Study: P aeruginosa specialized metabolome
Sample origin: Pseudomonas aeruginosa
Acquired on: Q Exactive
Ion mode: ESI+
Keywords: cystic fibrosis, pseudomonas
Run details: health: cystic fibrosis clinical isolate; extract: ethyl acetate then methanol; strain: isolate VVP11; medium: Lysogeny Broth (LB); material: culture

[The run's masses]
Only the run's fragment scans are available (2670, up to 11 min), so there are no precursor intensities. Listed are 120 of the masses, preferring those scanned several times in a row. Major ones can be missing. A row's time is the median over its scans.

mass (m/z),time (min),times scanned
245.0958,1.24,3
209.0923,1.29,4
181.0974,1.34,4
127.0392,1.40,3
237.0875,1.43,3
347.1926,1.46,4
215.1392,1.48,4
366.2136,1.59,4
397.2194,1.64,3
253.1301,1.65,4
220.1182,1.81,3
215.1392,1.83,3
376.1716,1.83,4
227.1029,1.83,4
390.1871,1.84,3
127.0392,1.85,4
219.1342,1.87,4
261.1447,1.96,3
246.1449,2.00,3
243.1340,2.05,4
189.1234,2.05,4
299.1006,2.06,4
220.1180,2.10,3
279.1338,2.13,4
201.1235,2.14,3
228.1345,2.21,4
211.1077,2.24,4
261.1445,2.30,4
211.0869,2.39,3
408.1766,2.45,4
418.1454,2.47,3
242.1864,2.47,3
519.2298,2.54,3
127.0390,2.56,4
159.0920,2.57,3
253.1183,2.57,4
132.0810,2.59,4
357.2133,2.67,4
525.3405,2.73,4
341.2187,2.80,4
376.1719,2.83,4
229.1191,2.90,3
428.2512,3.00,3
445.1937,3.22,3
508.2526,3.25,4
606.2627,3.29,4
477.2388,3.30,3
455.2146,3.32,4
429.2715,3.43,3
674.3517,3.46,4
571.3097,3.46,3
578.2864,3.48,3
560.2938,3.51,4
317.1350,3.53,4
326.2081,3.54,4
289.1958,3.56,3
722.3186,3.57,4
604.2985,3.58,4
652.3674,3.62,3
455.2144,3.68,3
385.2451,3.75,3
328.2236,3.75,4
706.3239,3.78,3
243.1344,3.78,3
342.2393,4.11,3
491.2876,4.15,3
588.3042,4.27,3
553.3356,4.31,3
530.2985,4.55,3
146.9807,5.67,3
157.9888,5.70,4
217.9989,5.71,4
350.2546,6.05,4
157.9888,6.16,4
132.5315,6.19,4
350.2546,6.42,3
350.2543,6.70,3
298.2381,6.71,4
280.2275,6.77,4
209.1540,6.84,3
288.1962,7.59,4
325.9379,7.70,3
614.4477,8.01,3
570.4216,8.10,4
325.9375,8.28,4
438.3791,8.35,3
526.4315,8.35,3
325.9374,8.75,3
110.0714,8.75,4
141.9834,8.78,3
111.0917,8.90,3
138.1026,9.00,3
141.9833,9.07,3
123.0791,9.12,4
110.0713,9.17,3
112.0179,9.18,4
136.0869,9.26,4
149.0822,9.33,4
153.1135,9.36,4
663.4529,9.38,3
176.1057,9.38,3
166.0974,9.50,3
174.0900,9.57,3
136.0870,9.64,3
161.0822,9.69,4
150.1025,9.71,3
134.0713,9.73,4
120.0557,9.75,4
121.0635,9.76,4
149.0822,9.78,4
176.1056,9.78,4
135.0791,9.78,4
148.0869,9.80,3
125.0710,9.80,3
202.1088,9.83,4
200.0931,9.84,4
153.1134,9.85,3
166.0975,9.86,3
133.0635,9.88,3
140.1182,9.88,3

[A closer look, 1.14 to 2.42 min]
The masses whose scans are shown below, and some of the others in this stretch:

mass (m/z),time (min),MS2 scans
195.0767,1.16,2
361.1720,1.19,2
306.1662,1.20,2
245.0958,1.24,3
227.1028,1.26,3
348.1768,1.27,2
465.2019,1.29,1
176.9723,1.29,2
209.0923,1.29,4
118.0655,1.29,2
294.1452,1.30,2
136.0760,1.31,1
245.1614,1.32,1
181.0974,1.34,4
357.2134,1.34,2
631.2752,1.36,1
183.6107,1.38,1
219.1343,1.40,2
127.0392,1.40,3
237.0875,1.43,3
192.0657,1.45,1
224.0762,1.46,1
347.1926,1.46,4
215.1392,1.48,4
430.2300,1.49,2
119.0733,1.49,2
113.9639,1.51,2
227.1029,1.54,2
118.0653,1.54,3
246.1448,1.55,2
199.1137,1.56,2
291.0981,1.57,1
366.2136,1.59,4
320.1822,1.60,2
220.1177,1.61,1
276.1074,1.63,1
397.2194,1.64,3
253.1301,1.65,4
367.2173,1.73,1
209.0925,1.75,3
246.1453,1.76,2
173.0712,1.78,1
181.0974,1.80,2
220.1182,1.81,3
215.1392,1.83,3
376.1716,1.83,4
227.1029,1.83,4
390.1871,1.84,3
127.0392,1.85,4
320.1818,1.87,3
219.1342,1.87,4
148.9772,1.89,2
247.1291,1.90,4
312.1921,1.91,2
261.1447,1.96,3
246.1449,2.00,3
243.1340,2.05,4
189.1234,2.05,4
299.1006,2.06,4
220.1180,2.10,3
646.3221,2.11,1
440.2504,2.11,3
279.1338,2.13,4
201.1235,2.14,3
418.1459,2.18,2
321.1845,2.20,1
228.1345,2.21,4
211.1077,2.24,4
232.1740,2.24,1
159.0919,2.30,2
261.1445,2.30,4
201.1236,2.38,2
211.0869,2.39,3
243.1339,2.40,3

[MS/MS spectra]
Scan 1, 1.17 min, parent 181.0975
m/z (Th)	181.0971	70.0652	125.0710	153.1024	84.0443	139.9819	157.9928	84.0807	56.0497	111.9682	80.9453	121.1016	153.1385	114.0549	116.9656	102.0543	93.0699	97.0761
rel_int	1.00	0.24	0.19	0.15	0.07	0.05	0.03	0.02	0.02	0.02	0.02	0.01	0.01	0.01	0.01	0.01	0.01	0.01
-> The ion is C9H13N2O2+. Possibly formed in the source.
Peak assignments: m/z 181.0971 precursor; m/z 153.1024 C8H13N2O+ (loss of CO); m/z 125.0710 C6H9N2O+ (loss of C3H4O); m/z 114.0549 C5H8NO2+ (loss of C4H5N); m/z 102.0543 C4H8NO2+ (loss of C5H5N); m/z 97.0761 C5H9N2+ (loss of C4H4O2); m/z 93.0699 C7H9+ (loss of C2H4N2O2); m/z 84.0807 C5H10N+ (loss of C4H3NO2); m/z 84.0443 C4H6NO+ (loss of C5H7NO); m/z 70.0652 C4H8N+; m/z 56.0497 C3H6N+

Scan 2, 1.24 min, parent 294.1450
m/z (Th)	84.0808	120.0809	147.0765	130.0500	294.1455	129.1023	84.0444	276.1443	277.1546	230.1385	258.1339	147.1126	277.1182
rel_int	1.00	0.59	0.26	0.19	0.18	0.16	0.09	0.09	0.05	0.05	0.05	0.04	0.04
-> Level 3: C14H19N3O4 | [M+H]+ | Phe-Gln or isomer | NC(=O)CCC(NC(=O)C(N)Cc1ccccc1)C(=O)O. Belongs to Carboxylic acids and derivatives.
Peak assignments: m/z 294.1455 precursor; m/z 277.1182 C14H17N2O4+ (loss of NH3); m/z 147.1126 C6H15N2O2+; m/z 147.0765 C5H11N2O3+; m/z 130.0500 C5H8NO3+; m/z 129.1023 C6H13N2O+; m/z 120.0809 C8H10N+; m/z 84.0808 C5H10N+; m/z 84.0444 C4H6NO+

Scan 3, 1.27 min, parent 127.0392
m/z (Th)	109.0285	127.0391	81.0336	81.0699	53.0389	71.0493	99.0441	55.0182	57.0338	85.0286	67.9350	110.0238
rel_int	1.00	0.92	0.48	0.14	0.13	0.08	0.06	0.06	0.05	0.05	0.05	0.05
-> The ion is C6H7O3+.
Peak assignments: m/z 127.0391 precursor; m/z 109.0285 C6H5O2+ (loss of H2O); m/z 99.0441 C5H7O2+ (loss of CO); m/z 85.0286 C4H5O2+ (loss of C2H2O); m/z 81.0336 C5H5O+ (loss of CH2O2); m/z 71.0493 C4H7O+ (loss of C2O2); m/z 57.0338 C3H5O+ (loss of C3H2O2); m/z 55.0182 C3H3O+ (loss of C3H4O2); m/z 53.0389 C4H5+ (loss of C2H2O3)

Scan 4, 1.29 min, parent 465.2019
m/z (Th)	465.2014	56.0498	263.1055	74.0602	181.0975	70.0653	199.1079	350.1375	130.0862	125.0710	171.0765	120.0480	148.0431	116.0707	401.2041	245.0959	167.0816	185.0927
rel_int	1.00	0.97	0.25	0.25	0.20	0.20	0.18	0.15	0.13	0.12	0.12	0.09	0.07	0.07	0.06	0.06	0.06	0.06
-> Likely formula C18H32N4O8S ([M+H]+, ion C18H33N4O8S+). Class: Polypeptides.
Structure candidates for C18H32N4O8S [M+H]+, most likely first: CC(O)C(N)C(=O)NC(C(=O)NC(CCS(C)=O)C(=O)N1CCCC1C(=O)O)C(C)O (in silico) (0.13); not listed (0.87)
Peak assignments: m/z 465.2014 precursor; m/z 401.2041 C17H29N4O7+ (loss of CH4OS); m/z 350.1375 C13H24N3O6S+; m/z 263.1055 C10H19N2O4S+; m/z 199.1079 C9H15N2O3+; m/z 185.0927 C8H13N2O3+; m/z 181.0975 C9H13N2O2+; m/z 171.0765 C7H11N2O3+; m/z 167.0816 C8H11N2O2+; m/z 148.0431 C5H10NO2S+; m/z 130.0862 C6H12NO2+; m/z 125.0710 C6H9N2O+; m/z 120.0480 C4H10NOS+; m/z 116.0707 C5H10NO2+; m/z 74.0602 C3H8NO+; m/z 70.0653 C4H8N+; m/z 56.0498 C3H6N+

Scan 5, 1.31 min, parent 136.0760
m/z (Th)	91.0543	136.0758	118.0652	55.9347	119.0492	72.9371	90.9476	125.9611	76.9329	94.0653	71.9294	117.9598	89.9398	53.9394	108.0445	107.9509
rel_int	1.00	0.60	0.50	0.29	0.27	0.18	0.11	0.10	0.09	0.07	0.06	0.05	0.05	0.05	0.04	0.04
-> The ion is C8H10NO+. Class: Benzene and substituted derivatives. Possibly formed in the source.
Peak assignments: m/z 136.0758 precursor; m/z 119.0492 C8H7O+ (loss of NH3); m/z 118.0652 C8H8N+ (loss of H2O); m/z 108.0445 C6H6NO+ (loss of C2H4); m/z 94.0653 C6H8N+ (loss of C2H2O); m/z 91.0543 C7H7+ (loss of CH3NO)

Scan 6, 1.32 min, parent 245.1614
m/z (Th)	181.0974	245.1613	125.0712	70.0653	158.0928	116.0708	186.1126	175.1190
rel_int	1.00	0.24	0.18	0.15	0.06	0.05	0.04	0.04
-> Likely formula C10H20N4O3 ([M+H]+, ion C10H21N4O3+). Class: Carboxylic acids and derivatives.
Peak assignments: m/z 245.1613 precursor; m/z 186.1126 C9H16NO3+ (loss of CH5N3); m/z 181.0974 C9H13N2O2+; m/z 175.1190 C6H15N4O2+ (loss of C4H6O); m/z 158.0928 C6H12N3O2+ (loss of C4H9NO); m/z 125.0712 C6H9N2O+; m/z 116.0708 C5H10NO2+; m/z 70.0653 C4H8N+

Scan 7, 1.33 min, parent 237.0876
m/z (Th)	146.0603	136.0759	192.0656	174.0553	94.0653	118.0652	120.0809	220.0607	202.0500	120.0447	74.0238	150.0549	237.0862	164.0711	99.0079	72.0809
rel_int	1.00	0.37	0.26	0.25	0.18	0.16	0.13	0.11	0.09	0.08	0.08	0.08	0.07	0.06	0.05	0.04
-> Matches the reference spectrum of Formylkynurenine. Formula C11H12N2O4, ion [M+H]+, structure c1cccc(NC=O)c1C(=O)CC(N)C(=O)O. Class: Organic oxygen compounds > Organooxygen compounds.
Peak assignments: m/z 237.0862 precursor; m/z 220.0607 C11H10NO4+ (loss of NH3); m/z 202.0500 C11H8NO3+ (loss of H2O + NH3); m/z 192.0656 C10H10NO3+ (loss of CH3NO); m/z 174.0553 C10H8NO2+ (loss of CH5NO2); m/z 164.0711 C9H10NO2+ (piece *CC(=O)c1ccccc1NC=O); m/z 150.0549 C8H8NO2+ (piece *C(=O)c1ccccc1NC=O); m/z 146.0603 C9H8NO+ (loss of C2H5NO3); m/z 136.0759 C8H10NO+; m/z 120.0447 C7H6NO+ (piece *c1ccccc1NC=O); m/z 118.0652 C8H8N+; m/z 99.0079 C4H3O3+; m/z 94.0653 C6H8N+; m/z 74.0238 C2H4NO2+

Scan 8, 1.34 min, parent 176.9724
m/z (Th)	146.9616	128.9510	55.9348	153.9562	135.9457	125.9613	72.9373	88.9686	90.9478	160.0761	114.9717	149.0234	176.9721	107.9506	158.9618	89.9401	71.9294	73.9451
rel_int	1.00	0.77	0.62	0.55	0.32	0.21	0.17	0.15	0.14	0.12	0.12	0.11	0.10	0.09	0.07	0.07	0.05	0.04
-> Reads as inorganic or metal-containing ion.

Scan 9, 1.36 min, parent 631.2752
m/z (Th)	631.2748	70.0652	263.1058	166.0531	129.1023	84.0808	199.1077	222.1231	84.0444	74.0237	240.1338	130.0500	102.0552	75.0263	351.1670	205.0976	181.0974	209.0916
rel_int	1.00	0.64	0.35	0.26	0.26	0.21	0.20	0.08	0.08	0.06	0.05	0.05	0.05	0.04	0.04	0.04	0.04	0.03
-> Likely formula C26H42N6O10S ([M+H]+, ion C26H43N6O10S+).
Structure candidates for C26H42N6O10S [M+H]+, most likely first: CS(=O)CCC(NC(=O)C1CCCN1C(=O)C(CCC(=O)O)NC(=O)C(CCCCN)NC(=O)C1CCC(=O)N1)C(=O)O (in silico) (0.21); not listed (0.79)
Peak assignments: m/z 631.2748 precursor; m/z 351.1670 C16H23N4O5+; m/z 240.1338 C11H18N3O3+; m/z 222.1231 C11H16N3O2+; m/z 209.0916 C10H13N2O3+; m/z 205.0976 C11H13N2O2+; m/z 199.1077 C9H15N2O3+; m/z 181.0974 C9H13N2O2+; m/z 166.0531 C5H12NO3S+; m/z 130.0500 C5H8NO3+; m/z 129.1023 C6H13N2O+; m/z 102.0552 C4H8NO2+; m/z 84.0808 C5H10N+; m/z 84.0444 C4H6NO+; m/z 75.0263 C3H7S+; m/z 74.0237 C2H4NO2+; m/z 70.0652 C4H8N+

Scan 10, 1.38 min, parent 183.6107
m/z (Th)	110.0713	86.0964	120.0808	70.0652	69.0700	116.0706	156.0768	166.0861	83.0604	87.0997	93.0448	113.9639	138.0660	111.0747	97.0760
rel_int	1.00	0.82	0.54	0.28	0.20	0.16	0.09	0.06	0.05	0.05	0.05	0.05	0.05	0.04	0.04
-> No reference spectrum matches. No confident formula.

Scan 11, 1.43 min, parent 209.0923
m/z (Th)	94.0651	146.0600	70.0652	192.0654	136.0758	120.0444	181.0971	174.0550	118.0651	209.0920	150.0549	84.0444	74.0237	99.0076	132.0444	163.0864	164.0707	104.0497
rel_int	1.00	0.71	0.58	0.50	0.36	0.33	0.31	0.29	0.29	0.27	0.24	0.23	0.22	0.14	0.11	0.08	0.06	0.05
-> Level 2: Kynurenine | C10H12N2O3 | [M+H]+ | Nc1ccccc1C(=O)CC(N)C(=O)O.
Peak assignments: m/z 209.0920 precursor; m/z 192.0654 C10H10NO3+ (loss of NH3); m/z 174.0550 C10H8NO2+ (loss of H2O + NH3); m/z 164.0707 C9H10NO2+ (loss of CH3NO); m/z 163.0864 C9H11N2O+ (loss of CH2O2); m/z 150.0549 C8H8NO2+ (loss of C2H5NO); m/z 146.0600 C9H8NO+ (loss of CH5NO2); m/z 136.0758 C8H10NO+ (piece *CC(=O)c1ccccc1N); m/z 132.0444 C8H6NO+ (loss of C2H7NO2); m/z 120.0444 C7H6NO+ (piece *C(=O)c1ccccc1N); m/z 118.0651 C8H8N+ (loss of C2H5NO3); m/z 104.0497 C7H6N+; m/z 99.0076 C4H3O3+; m/z 94.0651 C6H8N+ (piece *c1ccccc1N); m/z 74.0237 C2H4NO2+

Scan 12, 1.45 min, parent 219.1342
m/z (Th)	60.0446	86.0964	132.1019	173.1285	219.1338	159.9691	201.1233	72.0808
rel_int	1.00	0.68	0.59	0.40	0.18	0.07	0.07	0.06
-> Putatively Serylleucine (C9H18N2O4, [M+H]+): CC(C)CC(NC(=O)C(N)CO)C(=O)O Ambiguous: Ser-Ile (CCC(C)C(NC(=O)C(N)CO)C(=O)O) fits too.
Peak assignments: m/z 219.1338 precursor; m/z 201.1233 C9H17N2O3+ (loss of H2O); m/z 173.1285 C8H17N2O2+ (loss of CH2O2); m/z 132.1019 C6H14NO2+ (loss of C3H5NO2); m/z 86.0964 C5H12N+; m/z 72.0808 C4H10N+; m/z 60.0446 C2H6NO+

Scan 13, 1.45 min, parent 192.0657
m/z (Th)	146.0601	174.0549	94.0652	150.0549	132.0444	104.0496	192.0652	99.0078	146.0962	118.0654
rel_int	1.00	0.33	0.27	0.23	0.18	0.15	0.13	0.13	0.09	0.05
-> The ion is C10H10NO3+. Possibly formed in the source.
Peak assignments: m/z 192.0652 precursor; m/z 174.0549 C10H8NO2+ (loss of H2O); m/z 150.0549 C8H8NO2+ (loss of C2H2O); m/z 146.0601 C9H8NO+ (loss of CH2O2); m/z 132.0444 C8H6NO+ (loss of C2H4O2); m/z 118.0654 C8H8N+ (loss of C2H2O3); m/z 104.0496 C7H6N+ (loss of C3H4O3); m/z 99.0078 C4H3O3+ (loss of C6H7N); m/z 94.0652 C6H8N+ (loss of C4H2O3)

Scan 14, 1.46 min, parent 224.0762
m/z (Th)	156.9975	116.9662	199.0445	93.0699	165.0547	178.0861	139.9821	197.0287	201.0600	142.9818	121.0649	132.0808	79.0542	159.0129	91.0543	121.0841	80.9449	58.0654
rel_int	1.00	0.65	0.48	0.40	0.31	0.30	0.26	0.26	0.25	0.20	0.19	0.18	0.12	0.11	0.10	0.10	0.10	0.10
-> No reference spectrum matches. No confident formula. By mass alone: 58.0654 C3H8N+.

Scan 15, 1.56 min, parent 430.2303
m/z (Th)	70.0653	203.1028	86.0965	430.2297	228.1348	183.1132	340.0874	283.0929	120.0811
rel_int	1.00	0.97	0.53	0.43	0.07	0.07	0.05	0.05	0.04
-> Likely formula C18H31N5O7 ([M+H]+, ion C18H32N5O7+). Class: Polypeptides.
Structure candidates for C18H31N5O7 [M+H]+, most likely first: CCC(C)C(N)C(=O)NC(CC(N)=O)C(=O)N1CCCC1C(=O)NC(CO)C(=O)O (in silico) (0.14); not listed (0.86)
Peak assignments: m/z 430.2297 precursor; m/z 283.0929 C12H15N2O6+; m/z 228.1348 C10H18N3O3+; m/z 203.1028 C8H15N2O4+; m/z 183.1132 C9H15N2O2+; m/z 120.0811 C8H10N+; m/z 86.0965 C5H12N+; m/z 70.0653 C4H8N+

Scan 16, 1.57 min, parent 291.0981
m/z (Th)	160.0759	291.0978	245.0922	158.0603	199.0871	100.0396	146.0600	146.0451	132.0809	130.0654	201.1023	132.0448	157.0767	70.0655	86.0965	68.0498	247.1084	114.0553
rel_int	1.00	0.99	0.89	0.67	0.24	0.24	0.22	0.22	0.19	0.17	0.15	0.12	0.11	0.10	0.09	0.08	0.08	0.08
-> Likely formula C14H14N2O5 ([M+H]+, ion C14H15N2O5+). Class: Carboxylic acids and derivatives.
Peak assignments: m/z 291.0978 precursor; m/z 247.1084 C13H15N2O3+ (loss of CO2); m/z 245.0922 C13H13N2O3+ (loss of CH2O2); m/z 201.1023 C12H13N2O+ (loss of C2H2O4); m/z 199.0871 C12H11N2O+ (loss of C2H4O4); m/z 160.0759 C10H10NO+; m/z 158.0603 C10H8NO+; m/z 157.0767 C10H9N2+; m/z 146.0600 C9H8NO+; m/z 146.0451 C5H8NO4+; m/z 132.0809 C9H10N+; m/z 132.0448 C8H6NO+; m/z 130.0654 C9H8N+; m/z 114.0553 C5H8NO2+; m/z 100.0396 C4H6NO2+; m/z 70.0655 C4H8N+; m/z 68.0498 C4H6N+

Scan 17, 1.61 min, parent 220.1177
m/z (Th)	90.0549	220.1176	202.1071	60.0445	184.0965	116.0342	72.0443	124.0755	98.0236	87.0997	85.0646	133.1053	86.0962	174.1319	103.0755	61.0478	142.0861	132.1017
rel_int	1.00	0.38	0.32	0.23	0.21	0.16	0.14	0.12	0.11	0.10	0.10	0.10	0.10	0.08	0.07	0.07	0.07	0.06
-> C9H17NO5, seen as [M+H]+. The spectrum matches pantothenic acid, CC(C)(CO)C(O)C(=O)NCCC(=O)O (MSI level 2). Belongs to Organic oxygen compounds > Organooxygen compounds.
Peak assignments: m/z 220.1176 precursor; m/z 202.1071 C9H16NO4+ (loss of H2O); m/z 184.0965 C9H14NO3+ (loss of 2 H2O); m/z 142.0861 C7H12NO2+ (loss of C2H6O3); m/z 124.0755 C7H10NO+; m/z 116.0342 C4H6NO3+ (piece *C(=O)NCCC(=O)O); m/z 103.0755 C5H11O2+ (piece *C(O)C(C)(C)CO); m/z 98.0236 C4H4NO2+; m/z 90.0549 C3H8NO2+; m/z 86.0962 C5H12N+; m/z 85.0646 C5H9O+; m/z 72.0443 C3H6NO+

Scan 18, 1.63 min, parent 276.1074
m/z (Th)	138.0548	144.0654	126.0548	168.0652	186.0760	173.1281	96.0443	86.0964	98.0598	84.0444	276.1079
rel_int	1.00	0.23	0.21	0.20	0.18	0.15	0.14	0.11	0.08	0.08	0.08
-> Likely N-Acetylmuramic Acid, CC(=O)NC1C(O)OC(CO)C(O)C1OC(C)C(=O)O (C11H19NO8, [M+H-H2O]+).
Structure candidates, most likely first: N-Acetylmuramic Acid, CC(=O)NC1C(O)OC(CO)C(O)C1OC(C)C(=O)O as [M+H-H2O]+ (0.76); CC(O)=NC1C2OCC(O2)C(O)C1OC(C)C(=O)O as [M+H]+ (0.13); not listed (0.11)
Peak assignments: m/z 276.1079 precursor; m/z 186.0760 C8H12NO4+ (loss of C3H6O3); m/z 168.0652 C8H10NO3+; m/z 144.0654 C6H10NO3+; m/z 138.0548 C7H8NO2+; m/z 126.0548 C6H8NO2+; m/z 98.0598 C5H8NO+; m/z 96.0443 C5H6NO+; m/z 86.0964 C5H12N+; m/z 84.0444 C4H6NO+

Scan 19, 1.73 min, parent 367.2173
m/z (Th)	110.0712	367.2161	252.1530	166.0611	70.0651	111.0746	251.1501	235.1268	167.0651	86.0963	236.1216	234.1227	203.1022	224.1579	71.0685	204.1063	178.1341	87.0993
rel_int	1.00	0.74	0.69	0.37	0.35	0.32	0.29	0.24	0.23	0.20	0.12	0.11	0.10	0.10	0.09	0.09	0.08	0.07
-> Tentatively CC(C)CC(N)C(=O)NC(Cc1cnc[nH]1)C(=O)N1CCCC1C(=O)O or a related isomer (C17H27N5O4, [M+H]+). The selected precursor is its M+1 isotope peak.

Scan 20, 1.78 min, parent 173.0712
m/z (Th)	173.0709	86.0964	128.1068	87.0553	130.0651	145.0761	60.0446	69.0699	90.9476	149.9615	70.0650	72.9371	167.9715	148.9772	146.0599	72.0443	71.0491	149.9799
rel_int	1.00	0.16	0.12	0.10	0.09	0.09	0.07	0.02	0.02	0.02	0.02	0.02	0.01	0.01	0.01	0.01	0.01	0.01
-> Best ion formula, uncertain: C10H9N2O+.

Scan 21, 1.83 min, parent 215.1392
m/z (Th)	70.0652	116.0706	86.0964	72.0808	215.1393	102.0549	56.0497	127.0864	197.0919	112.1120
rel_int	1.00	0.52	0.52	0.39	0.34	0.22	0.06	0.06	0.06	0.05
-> The ion is C10H19N2O3+. Class: Carboxylic acids and derivatives. A better scan would help confirm this.
Peak assignments: m/z 215.1393 precursor; m/z 127.0864 C6H11N2O+ (loss of C4H8O2); m/z 116.0706 C5H10NO2+ (loss of C5H9NO); m/z 112.1120 C7H14N+; m/z 102.0549 C4H8NO2+; m/z 86.0964 C5H12N+; m/z 72.0808 C4H10N+; m/z 70.0652 C4H8N+; m/z 56.0497 C3H6N+

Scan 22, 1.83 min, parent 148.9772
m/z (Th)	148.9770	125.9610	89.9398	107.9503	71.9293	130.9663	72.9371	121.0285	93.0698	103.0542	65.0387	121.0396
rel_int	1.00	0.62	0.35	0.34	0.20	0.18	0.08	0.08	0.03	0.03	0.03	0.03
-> Reads as inorganic or metal-containing ion.

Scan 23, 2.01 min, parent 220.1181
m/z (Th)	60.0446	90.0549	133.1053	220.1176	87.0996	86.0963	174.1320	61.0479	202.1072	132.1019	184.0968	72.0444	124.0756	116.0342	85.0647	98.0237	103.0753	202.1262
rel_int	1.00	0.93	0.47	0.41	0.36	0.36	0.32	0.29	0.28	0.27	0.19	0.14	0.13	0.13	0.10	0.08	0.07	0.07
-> Likely pantothenic acid, CC(C)(CO)C(O)C(=O)NCCC(=O)O (C9H17NO5, [M+H]+).
Structure candidates for C9H17NO5 [M+H]+, most likely first: pantothenic acid, CC(C)(CO)C(O)C(=O)NCCC(=O)O (0.85); not listed (0.15)
Peak assignments: m/z 220.1176 precursor; m/z 202.1072 C9H16NO4+ (loss of H2O); m/z 184.0968 C9H14NO3+ (loss of 2 H2O); m/z 132.1019 C6H14NO2+ (loss of C3H4O3); m/z 124.0756 C7H10NO+; m/z 116.0342 C4H6NO3+ (piece *C(=O)NCCC(=O)O); m/z 103.0753 C5H11O2+ (piece *C(O)C(C)(C)CO); m/z 98.0237 C4H4NO2+; m/z 90.0549 C3H8NO2+; m/z 86.0963 C5H12N+; m/z 85.0647 C5H9O+; m/z 72.0444 C3H6NO+; m/z 60.0446 C2H6NO+

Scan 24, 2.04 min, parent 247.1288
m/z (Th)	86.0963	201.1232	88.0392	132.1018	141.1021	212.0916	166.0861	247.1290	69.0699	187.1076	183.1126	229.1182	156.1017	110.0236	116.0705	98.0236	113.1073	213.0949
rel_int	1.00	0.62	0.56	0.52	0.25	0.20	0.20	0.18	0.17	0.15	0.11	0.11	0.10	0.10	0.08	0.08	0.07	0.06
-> Likely formula C10H18N2O5 ([M+H]+, ion C10H19N2O5+). Class: Carboxylic acids and derivatives.
Structure candidates for C10H18N2O5 [M+H]+, most likely first: Asp-Ile, CCC(C)C(NC(=O)C(N)CC(=O)O)C(=O)O (0.23); aspartylleucine, CC(C)CC(NC(=O)C(N)CC(=O)O)C(=O)O (0.15); not listed (0.62)
Peak assignments: m/z 247.1290 precursor; m/z 229.1182 C10H17N2O4+ (loss of H2O); m/z 212.0916 C10H14NO4+ (loss of H2O + NH3); m/z 201.1232 C9H17N2O3+ (loss of CH2O2); m/z 187.1076 C8H15N2O3+ (loss of C2H4O2); m/z 183.1126 C9H15N2O2+ (loss of CH2O2 + H2O); m/z 166.0861 C9H12NO2+; m/z 156.1017 C8H14NO2+ (loss of C2H5NO3); m/z 141.1021 C7H13N2O+; m/z 132.1018 C6H14NO2+; m/z 116.0705 C5H10NO2+; m/z 113.1073 C6H13N2+; m/z 110.0236 C5H4NO2+; m/z 98.0236 C4H4NO2+; m/z 88.0392 C3H6NO2+; m/z 86.0963 C5H12N+; m/z 69.0699 C5H9+

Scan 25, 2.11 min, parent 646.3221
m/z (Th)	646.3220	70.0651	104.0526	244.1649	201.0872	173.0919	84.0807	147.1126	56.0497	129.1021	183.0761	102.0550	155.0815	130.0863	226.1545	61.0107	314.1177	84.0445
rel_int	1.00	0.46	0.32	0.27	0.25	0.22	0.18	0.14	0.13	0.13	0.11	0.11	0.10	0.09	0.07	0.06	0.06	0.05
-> Tentatively CSCCC(NC(=O)C(C)NC(=O)C(N)CCC(=O)O)C(=O)NC(C)C(=O)N1CCCC1C(=O)NC(CCCCN)C(=O)O or a related isomer (C27H47N7O9S, [M+H]+). Class: Polypeptides.
Peak assignments: m/z 646.3220 precursor; m/z 244.1649 C11H22N3O3+; m/z 226.1545 C11H20N3O2+; m/z 201.0872 C8H13N2O4+; m/z 183.0761 C8H11N2O3+; m/z 173.0919 C7H13N2O3+; m/z 155.0815 C7H11N2O2+; m/z 147.1126 C6H15N2O2+; m/z 130.0863 C6H12NO2+; m/z 129.1021 C6H13N2O+; m/z 104.0526 C4H10NS+; m/z 102.0550 C4H8NO2+; m/z 84.0807 C5H10N+; m/z 84.0445 C4H6NO+; m/z 70.0651 C4H8N+; m/z 61.0107 C2H5S+; m/z 56.0497 C3H6N+

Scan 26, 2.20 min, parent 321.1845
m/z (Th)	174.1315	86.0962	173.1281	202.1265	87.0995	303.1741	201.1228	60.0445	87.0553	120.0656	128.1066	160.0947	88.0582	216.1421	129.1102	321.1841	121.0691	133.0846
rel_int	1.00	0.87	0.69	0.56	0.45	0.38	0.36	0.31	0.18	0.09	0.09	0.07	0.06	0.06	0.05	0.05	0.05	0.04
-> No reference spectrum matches. Tentative formulas, best first: C14H29N2O4S+ 0.88. If right, neutral C14H28N2O4S, [M+H]+. Assuming C14H29N2O4S+: peaks explained: 303.1741 C14H27N2O3S+, 216.1421 C11H22NOS+, 202.1265 C10H20NOS+, 201.1228 C9H17N2O3+, 174.1315 C9H20NS+, 173.1281 C8H17N2O2+, 128.1066 C7H14NO+, 120.0656 C4H10NO3+, 87.0553 C3H7N2O+, 86.0962 C5H12N+, 60.0445 C2H6NO+. Neutral losses: H2O to 303.1741.

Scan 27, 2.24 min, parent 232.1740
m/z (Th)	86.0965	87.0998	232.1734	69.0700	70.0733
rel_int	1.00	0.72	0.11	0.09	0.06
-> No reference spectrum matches. No confident formula. By mass alone: 86.0965 C5H12N+, 69.0700 C5H9+. Possible markers: 86.0965 (leucine or isoleucine immonium).

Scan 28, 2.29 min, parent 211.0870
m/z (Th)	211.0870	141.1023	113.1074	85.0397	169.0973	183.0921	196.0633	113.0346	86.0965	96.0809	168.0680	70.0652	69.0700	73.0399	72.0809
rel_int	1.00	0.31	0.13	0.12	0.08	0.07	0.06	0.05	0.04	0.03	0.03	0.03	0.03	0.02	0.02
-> Best ion formula, uncertain: C13H11N2O+. Another ion of the same compound would help confirm this.

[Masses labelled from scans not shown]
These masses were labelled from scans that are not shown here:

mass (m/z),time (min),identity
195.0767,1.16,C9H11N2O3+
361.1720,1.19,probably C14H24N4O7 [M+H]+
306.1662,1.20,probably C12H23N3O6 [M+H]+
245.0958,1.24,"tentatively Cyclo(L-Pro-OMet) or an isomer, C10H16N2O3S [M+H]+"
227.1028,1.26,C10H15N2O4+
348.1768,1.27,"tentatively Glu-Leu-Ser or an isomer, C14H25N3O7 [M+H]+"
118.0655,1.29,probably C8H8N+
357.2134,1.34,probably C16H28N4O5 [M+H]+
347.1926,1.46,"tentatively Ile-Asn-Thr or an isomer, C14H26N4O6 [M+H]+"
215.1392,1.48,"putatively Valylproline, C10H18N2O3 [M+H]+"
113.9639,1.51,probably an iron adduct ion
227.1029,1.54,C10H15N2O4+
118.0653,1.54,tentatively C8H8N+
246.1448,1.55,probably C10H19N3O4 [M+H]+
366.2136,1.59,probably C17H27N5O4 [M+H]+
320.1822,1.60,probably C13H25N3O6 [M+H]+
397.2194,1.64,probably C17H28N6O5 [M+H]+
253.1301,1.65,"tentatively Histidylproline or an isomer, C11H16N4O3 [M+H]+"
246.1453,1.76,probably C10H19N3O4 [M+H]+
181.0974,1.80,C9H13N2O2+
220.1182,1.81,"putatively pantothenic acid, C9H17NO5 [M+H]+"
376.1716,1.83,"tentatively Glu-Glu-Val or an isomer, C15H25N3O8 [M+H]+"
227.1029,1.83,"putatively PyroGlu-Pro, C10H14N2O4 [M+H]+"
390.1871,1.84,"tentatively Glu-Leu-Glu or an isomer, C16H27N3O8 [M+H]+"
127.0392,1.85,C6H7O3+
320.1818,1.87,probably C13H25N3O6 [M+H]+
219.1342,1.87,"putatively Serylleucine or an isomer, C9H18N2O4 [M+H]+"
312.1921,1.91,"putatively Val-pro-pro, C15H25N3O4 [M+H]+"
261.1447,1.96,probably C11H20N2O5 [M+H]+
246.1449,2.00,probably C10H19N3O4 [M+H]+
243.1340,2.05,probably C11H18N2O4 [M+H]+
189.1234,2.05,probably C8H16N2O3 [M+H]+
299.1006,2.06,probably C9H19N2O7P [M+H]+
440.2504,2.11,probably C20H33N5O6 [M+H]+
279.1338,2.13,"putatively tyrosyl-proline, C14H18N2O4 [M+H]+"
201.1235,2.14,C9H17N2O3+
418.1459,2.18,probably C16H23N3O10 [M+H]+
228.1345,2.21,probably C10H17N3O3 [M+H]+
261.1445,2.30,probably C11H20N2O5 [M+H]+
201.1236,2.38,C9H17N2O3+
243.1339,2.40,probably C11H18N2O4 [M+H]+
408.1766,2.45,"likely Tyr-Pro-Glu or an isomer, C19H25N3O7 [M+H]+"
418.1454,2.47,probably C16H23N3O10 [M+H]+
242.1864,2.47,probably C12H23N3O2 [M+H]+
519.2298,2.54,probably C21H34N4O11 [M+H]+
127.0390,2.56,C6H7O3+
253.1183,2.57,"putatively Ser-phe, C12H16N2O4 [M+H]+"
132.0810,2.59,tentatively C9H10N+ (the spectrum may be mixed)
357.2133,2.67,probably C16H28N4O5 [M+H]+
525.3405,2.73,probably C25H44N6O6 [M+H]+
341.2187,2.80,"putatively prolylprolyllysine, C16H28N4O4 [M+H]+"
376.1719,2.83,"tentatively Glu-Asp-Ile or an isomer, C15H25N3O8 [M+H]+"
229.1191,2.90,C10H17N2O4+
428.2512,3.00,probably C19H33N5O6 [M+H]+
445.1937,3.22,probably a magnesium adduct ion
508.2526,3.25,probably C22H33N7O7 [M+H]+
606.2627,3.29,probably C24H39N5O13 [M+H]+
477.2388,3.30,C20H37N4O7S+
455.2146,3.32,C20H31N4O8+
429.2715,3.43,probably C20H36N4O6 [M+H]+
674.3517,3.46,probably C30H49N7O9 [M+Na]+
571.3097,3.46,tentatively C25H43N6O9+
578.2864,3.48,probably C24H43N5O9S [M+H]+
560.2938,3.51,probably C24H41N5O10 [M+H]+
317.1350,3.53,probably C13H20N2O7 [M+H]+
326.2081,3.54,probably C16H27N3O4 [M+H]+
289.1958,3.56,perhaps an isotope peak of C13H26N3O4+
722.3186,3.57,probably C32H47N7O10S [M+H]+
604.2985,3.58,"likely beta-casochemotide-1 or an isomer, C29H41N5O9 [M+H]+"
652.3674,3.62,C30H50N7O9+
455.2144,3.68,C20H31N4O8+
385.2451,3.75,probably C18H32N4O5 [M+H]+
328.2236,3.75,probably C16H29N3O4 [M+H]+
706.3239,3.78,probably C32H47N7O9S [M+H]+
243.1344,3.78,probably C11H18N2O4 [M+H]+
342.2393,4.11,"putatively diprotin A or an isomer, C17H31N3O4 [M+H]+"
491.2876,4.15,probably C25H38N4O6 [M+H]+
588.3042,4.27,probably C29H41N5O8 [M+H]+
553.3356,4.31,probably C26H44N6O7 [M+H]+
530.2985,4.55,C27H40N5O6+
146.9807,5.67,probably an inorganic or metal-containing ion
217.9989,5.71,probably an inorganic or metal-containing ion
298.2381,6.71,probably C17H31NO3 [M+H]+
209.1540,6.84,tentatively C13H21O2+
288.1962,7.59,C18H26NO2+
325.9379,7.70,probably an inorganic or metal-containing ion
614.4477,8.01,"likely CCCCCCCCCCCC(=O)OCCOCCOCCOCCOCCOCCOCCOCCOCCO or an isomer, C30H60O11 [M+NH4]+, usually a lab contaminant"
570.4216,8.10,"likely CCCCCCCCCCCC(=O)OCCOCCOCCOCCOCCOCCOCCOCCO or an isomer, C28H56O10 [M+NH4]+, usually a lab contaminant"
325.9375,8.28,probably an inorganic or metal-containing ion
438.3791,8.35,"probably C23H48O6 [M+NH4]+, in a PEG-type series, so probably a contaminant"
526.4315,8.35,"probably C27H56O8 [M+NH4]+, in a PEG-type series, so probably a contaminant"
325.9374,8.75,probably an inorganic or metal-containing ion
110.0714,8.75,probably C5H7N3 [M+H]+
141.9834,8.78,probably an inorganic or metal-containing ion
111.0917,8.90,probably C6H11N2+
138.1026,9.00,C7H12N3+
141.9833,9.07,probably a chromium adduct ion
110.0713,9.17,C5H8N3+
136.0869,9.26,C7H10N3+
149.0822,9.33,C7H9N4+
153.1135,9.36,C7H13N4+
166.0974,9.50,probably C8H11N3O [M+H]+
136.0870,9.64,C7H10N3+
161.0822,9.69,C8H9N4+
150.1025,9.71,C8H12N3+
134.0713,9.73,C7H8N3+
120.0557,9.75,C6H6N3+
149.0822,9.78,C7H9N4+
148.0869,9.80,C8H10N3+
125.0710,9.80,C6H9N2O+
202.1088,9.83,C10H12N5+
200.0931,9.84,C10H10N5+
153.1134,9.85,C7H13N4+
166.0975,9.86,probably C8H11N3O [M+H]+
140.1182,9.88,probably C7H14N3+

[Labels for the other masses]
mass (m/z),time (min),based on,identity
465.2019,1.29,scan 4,probably C18H32N4O8S [M+H]+
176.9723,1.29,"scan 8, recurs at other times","probably an inorganic or metal-containing ion (perhaps background, or a peak's tail)"
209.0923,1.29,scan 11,"putatively Kynurenine, C10H12N2O3 [M+H]+"
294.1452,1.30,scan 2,"tentatively Phe-Gln or an isomer, C14H19N3O4 [M+H]+"
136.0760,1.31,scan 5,C8H10NO+
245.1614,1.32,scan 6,probably C10H20N4O3 [M+H]+
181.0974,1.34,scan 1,C9H13N2O2+
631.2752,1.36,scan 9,probably C26H42N6O10S [M+H]+
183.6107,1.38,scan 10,unassigned
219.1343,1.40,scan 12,"putatively Serylleucine or an isomer, C9H18N2O4 [M+H]+"
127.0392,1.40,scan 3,C6H7O3+
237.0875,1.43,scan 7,"putatively Formylkynurenine, C11H12N2O4 [M+H]+"
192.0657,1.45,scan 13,C10H10NO3+
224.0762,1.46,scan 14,unassigned
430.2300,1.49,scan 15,probably C18H31N5O7 [M+H]+
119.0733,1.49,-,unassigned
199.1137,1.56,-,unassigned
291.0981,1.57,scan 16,probably C14H14N2O5 [M+H]+
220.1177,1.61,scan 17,"putatively pantothenic acid, C9H17NO5 [M+H]+"
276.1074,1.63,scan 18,"likely N-Acetylmuramic Acid, C11H19NO8 [M+H-H2O]+"
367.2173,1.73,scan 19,perhaps an isotope peak of C17H28N5O4+
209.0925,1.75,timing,probably [M+H-H2O]+ of the molecule that gives 227.1029 (putatively PyroGlu-Pro)
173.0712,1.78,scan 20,tentatively C10H9N2O+
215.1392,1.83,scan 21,probably C10H19N2O3+
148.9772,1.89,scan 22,probably an inorganic or metal-containing ion
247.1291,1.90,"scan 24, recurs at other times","probably C10H18N2O5 [M+H]+ (perhaps background, or a peak's tail)"
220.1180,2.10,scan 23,"likely pantothenic acid, C9H17NO5 [M+H]+"
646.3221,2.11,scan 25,"tentatively CSCCC(NC(=O)C(C)NC(=O)C(N)CCC(=O)O)C(=O)NC(C)C(=O)N1CCCC1C(=O)NC(CCCCN)C(=O)O or an isomer, C27H47N7O9S [M+H]+"
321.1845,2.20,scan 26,unassigned
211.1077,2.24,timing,probably [M+H-NH3]+ of the molecule that gives 228.1345 (C10H17N3O3)
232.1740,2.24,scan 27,unassigned
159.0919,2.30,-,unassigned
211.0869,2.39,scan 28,tentatively C13H11N2O+
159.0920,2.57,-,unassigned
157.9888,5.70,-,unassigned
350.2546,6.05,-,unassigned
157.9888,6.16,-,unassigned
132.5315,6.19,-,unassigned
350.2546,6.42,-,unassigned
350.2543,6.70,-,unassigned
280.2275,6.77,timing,probably [M+H-H2O]+ of the molecule that gives 298.2381 (C17H31NO3)
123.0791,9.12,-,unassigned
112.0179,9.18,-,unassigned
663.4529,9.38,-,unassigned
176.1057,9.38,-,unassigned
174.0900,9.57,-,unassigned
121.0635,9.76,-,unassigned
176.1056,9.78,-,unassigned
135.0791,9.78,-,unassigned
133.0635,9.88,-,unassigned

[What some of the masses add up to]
- At 1.83 min, 2 masses probably come from one molecule, putatively PyroGlu-Pro (C10H14N2O4): 227.1029 [M+H]+ and 209.0925 [M+H-H2O]+.
- At 2.21 min, 2 masses probably come from one molecule, C10H17N3O3: 228.1345 [M+H]+ and 211.1077 [M+H-NH3]+.
- At 6.71 min, 2 masses probably come from one molecule, C17H31NO3: 298.2381 [M+H]+ and 280.2275 [M+H-H2O]+.